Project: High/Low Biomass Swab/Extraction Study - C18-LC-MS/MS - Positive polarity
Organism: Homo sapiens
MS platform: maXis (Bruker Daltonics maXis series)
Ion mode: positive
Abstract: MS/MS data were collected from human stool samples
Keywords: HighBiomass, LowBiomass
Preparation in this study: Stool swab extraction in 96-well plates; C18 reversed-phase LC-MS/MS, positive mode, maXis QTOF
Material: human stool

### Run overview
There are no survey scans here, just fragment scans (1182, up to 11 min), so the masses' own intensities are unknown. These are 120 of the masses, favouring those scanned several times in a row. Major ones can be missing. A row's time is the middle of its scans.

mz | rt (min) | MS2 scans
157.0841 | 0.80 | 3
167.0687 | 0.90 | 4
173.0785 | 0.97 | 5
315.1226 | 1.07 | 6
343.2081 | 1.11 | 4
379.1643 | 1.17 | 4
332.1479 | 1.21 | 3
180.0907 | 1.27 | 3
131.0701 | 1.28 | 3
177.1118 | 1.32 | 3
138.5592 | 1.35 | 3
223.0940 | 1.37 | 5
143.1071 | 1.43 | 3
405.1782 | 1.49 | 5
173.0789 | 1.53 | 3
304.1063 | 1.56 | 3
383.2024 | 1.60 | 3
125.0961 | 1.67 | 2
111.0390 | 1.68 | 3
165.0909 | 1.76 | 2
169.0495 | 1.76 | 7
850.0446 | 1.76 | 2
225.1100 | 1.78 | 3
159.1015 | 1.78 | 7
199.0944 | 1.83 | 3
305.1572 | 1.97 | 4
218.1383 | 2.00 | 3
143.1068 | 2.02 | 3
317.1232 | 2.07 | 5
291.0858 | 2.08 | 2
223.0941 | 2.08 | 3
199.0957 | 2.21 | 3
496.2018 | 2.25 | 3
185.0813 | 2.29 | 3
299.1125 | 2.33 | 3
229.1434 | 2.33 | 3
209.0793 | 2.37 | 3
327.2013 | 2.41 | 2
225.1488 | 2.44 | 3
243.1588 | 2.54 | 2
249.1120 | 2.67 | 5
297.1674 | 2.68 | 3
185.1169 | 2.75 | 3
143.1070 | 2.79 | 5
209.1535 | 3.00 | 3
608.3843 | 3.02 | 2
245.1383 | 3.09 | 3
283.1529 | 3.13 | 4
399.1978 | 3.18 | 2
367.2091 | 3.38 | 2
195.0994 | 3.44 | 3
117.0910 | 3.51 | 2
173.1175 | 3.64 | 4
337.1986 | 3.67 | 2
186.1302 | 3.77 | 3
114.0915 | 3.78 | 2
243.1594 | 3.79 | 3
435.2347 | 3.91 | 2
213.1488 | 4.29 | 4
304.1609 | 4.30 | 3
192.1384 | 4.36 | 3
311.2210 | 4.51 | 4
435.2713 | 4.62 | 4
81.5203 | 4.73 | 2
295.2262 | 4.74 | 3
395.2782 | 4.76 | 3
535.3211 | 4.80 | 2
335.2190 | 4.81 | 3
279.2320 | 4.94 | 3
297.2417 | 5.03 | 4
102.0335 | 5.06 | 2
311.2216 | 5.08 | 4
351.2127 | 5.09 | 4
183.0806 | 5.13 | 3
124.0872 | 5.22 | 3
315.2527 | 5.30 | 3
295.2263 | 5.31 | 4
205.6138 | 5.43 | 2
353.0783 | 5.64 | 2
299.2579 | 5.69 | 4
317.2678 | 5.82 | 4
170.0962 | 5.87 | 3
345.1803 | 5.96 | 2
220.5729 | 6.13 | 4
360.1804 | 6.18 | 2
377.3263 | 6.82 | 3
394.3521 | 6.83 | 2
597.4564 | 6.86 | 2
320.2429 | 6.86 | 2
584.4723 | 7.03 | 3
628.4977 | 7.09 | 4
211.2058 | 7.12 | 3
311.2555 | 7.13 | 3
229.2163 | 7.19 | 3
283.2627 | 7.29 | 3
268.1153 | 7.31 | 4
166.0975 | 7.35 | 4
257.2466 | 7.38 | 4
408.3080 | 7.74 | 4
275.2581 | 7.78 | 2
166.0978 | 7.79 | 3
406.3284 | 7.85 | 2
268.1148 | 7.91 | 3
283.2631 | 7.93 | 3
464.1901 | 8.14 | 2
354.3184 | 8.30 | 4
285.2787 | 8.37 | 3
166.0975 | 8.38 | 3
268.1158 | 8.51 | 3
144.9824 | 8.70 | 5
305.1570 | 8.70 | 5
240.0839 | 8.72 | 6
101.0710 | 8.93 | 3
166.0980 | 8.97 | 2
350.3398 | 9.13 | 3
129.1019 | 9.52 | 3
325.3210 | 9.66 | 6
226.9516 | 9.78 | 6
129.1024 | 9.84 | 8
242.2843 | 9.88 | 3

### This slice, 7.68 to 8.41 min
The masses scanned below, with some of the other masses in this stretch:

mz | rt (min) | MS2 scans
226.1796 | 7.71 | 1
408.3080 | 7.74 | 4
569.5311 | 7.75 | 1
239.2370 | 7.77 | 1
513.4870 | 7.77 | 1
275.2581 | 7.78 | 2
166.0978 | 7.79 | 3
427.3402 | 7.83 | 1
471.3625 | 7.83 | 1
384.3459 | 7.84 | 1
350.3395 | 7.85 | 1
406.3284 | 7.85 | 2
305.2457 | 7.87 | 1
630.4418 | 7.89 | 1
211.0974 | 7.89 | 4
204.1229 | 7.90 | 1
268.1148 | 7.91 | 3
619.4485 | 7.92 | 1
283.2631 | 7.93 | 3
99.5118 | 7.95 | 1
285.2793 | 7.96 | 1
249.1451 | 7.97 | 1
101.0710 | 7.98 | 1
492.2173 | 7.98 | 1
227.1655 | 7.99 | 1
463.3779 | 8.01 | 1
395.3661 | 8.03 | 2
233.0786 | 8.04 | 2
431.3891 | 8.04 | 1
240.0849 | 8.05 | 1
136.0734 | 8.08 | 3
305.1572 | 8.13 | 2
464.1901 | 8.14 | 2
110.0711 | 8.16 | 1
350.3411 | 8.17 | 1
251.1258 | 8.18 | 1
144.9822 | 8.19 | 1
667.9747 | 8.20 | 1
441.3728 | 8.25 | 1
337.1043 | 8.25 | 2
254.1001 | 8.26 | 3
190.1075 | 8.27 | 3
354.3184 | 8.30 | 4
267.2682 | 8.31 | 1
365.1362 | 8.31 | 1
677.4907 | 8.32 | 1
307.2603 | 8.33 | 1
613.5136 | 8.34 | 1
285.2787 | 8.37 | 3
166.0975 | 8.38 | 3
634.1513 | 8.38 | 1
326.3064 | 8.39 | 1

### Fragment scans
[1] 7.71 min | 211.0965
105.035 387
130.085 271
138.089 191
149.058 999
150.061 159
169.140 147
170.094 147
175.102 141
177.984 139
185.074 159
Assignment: Best ion formula, uncertain: C11H15O4+.

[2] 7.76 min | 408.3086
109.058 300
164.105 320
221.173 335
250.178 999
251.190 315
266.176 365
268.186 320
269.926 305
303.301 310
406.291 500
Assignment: Not annotated.

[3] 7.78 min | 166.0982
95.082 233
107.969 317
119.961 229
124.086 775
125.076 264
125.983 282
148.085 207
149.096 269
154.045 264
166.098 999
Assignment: Best ion formula, uncertain: C8H12N3O+. A better scan would help confirm this.

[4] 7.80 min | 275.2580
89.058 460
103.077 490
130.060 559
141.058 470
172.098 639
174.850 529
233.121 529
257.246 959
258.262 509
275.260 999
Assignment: Best ion formula, uncertain: C16H35O3+. A better scan would help confirm this. Much of the strong signal is not assigned to this ion.

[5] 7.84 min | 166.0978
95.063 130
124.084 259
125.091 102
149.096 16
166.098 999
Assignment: Best ion formula, uncertain: C8H12N3O+. A better scan would help confirm this.

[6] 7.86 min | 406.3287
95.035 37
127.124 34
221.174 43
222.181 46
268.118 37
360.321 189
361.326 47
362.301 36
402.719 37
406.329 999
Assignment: Best ion formula, uncertain: C23H45NNaO3+. Another ion of the same compound would help confirm this.

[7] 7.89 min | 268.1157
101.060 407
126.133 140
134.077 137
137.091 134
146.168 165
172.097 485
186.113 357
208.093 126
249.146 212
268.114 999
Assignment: Losses from the precursor: C2H4O2 to 208.093.

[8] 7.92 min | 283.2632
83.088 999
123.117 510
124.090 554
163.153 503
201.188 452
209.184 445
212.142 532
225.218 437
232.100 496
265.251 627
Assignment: Best ion formula, uncertain: C18H35O2+. Much of the strong signal is not assigned to this ion.

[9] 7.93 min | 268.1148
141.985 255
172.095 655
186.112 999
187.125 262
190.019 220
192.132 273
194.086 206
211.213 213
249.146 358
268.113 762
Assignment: Unknown.

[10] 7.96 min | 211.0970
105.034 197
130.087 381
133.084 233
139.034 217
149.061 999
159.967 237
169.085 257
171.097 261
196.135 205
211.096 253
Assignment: Best ion formula, uncertain: C11H15O4+. The call may need more than this one scan. Much of the strong signal is not assigned to this ion.

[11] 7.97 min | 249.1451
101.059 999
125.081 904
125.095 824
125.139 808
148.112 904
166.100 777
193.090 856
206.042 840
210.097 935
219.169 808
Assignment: Best ion formula, uncertain: C10H21N2O5+. Another ion of the same compound would help confirm this.

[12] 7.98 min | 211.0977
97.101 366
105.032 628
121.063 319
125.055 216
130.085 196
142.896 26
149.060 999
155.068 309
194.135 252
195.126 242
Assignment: Best ion formula, uncertain: C11H15O4+.

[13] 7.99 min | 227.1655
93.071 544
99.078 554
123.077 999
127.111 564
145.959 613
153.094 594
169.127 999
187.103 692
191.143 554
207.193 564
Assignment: Losses from the precursor: 2 H2O to 191.143. Small ions: 93.071 C7H9+.

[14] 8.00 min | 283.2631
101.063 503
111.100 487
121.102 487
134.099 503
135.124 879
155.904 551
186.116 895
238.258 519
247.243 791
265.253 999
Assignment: Composition C18H35O2+; not identified further. Much of the strong signal is not assigned to this ion.

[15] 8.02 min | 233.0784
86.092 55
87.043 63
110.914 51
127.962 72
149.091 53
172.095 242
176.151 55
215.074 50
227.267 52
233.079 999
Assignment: Small ions: 87.043 C4H7O2+.

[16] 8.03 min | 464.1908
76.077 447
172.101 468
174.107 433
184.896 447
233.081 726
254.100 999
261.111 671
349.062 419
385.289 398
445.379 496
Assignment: Losses from the precursor: C8H13NO5 to 261.111. Small ions: 76.077 C3H10NO+.

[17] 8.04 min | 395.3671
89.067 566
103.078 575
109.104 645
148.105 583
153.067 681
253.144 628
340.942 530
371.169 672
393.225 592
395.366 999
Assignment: Best ion formula, uncertain: C29H47+. A better scan would help confirm this. Much of the strong signal is not assigned to this ion.

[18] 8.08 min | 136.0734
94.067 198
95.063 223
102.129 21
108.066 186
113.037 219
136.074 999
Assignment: Best ion formula, uncertain: C6H11NNaO+. A better scan would help confirm this.

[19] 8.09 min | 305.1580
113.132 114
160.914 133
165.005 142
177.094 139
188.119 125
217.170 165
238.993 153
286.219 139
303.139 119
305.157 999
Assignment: Small ions: 113.132 C8H17+.

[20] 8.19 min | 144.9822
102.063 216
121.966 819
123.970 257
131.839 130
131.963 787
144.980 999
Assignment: Reads as iron adduct ion (FeC3H7NO2+). A better scan would help confirm this.

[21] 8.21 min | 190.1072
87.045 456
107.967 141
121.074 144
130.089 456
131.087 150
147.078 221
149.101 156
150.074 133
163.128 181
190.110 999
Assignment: Small ions: 87.045 C4H7O2+.

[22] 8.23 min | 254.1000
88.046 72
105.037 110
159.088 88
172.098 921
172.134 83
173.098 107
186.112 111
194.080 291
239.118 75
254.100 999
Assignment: C10H17NNaO5+; most likely C10H17NO5 as [M+Na]+. No structure assigned. A better scan would help confirm this.
Peaks: 172.098 C8H14NO3+ loss of C2H3NaO2; 186.112 C9H16NO3+ loss of CHNaO2; 254.100 precursor
Possible structures for C10H17NO5 [M+Na]+ (probability): 0.43 2-[acetyl(2-acetyloxyethyl)amino]ethyl acetate, CC(=O)OCCN(CCOC(C)=O)C(C)=O; 0.57 something else

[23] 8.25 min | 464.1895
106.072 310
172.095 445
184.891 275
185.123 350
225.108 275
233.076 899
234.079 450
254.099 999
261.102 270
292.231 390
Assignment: No annotation.

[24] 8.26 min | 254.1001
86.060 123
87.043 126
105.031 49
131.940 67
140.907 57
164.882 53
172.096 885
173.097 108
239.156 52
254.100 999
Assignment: C10H17NNaO5+; most likely C10H17NO5 as [M+Na]+. No structure assigned. Class: Carboxylic acids and derivatives. A better scan would help confirm this.
Peaks: 86.060 C4H8NO+ loss of C6H9NaO4; 87.043 C4H7O2+ loss of C6H10NNaO3; 105.031 C5H6NaO+ loss of C5H11NO4; 172.096 C8H14NO3+ loss of C2H3NaO2; 254.100 precursor
Possible structures for C10H17NO5 [M+Na]+ (probability): 0.43 2-[acetyl(2-acetyloxyethyl)amino]ethyl acetate, CC(=O)OCCN(CCOC(C)=O)C(C)=O; 0.57 something else

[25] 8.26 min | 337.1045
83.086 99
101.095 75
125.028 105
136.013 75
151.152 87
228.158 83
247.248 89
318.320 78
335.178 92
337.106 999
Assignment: Best ion formula, uncertain: C18H18NaO5+. Another ion of the same compound would help confirm this.

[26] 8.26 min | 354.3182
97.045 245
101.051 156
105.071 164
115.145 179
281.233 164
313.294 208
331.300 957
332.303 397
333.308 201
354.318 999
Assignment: Unknown.

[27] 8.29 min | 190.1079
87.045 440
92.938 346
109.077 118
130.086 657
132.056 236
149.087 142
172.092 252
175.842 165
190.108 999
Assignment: Composition C8H16NO4+; not identified further.

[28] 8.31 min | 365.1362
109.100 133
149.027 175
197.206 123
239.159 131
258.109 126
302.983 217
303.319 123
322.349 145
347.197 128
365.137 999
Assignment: Composition C20H22NaO5+; not identified further. Another ion of the same compound would help confirm this. Much of the strong signal is not assigned to this ion.

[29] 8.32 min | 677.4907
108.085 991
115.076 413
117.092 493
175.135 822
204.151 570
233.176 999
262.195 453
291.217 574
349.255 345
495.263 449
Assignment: Small ions: 117.092 C6H13O2+.

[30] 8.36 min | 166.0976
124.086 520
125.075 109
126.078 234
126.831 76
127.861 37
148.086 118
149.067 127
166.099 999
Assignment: C8H12N3O+; most likely C8H11N3O as [M+H]+. No structure assigned.
Peaks: 124.086 C6H10N3+ loss of C2H2O; 148.086 C8H10N3+ loss of H2O; 166.099 precursor
Possible structures for C8H11N3O [M+H]+ (probability): 0.10 N-(2,4-diaminophenyl)acetamide, CC(=O)Nc1ccc(N)cc1N; 0.06 CC(=O)Nc1c(N)cccc1N (in silico); 0.03 CC(=O)Nc1cc(C)cc(N)n1 (in silico); 0.81 something else

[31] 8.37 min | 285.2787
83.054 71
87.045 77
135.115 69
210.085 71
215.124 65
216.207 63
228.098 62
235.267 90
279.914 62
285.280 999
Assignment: Best ion formula, uncertain: C18H37O2+.

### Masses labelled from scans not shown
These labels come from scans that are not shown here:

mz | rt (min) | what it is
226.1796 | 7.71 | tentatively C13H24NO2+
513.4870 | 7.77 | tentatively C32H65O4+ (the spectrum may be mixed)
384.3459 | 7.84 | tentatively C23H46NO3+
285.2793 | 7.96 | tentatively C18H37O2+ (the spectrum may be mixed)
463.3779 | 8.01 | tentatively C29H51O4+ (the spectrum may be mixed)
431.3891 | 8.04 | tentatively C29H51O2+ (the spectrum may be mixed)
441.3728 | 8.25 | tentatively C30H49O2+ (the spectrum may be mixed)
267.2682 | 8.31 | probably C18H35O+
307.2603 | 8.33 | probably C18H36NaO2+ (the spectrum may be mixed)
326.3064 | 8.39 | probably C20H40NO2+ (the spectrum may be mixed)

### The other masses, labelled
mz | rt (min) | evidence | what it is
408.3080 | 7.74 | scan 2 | unlabelled
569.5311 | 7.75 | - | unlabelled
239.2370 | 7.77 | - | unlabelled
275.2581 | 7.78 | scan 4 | tentatively C16H35O3+ (the spectrum may be mixed)
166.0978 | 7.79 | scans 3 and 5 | tentatively C8H12N3O+
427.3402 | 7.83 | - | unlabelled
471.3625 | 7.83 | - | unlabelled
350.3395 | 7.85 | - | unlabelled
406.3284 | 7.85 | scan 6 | tentatively C23H45NNaO3+
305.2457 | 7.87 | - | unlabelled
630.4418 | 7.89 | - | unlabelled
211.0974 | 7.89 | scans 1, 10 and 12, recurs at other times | tentatively C11H15O4+ (perhaps background, or a peak's tail)
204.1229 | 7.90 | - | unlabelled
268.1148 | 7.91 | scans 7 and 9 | unlabelled
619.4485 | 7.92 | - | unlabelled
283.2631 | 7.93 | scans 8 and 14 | tentatively C18H35O2+ (the spectrum may be mixed)
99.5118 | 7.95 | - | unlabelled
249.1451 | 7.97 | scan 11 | tentatively C10H21N2O5+
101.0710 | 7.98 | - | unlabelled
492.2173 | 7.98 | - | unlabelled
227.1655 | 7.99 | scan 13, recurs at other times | unlabelled (perhaps background, or a peak's tail)
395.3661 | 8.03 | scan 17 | tentatively C29H47+ (the spectrum may be mixed)
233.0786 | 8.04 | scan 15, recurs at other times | unlabelled (perhaps background, or a peak's tail)
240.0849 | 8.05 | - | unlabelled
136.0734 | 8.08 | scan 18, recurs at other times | tentatively C6H11NNaO+ (perhaps background, or a peak's tail)
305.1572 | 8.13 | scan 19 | unlabelled
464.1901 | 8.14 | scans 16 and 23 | unlabelled
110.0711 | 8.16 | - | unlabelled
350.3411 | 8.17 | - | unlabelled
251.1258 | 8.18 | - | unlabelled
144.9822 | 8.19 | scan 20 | probably an iron adduct ion
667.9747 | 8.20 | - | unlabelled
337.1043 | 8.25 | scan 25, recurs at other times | tentatively C18H18NaO5+ (perhaps background, or a peak's tail)
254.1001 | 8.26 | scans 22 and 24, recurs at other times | probably C10H17NO5 [M+Na]+ (perhaps background, or a peak's tail)
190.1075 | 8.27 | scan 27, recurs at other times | probably C8H16NO4+ (perhaps background, or a peak's tail)
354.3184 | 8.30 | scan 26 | unlabelled
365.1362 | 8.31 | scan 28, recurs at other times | probably C20H22NaO5+ (the spectrum may be mixed) (perhaps background, or a peak's tail)
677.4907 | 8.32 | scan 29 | unlabelled
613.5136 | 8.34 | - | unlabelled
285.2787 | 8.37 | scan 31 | tentatively C18H37O2+
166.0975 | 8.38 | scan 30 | probably C8H11N3O [M+H]+
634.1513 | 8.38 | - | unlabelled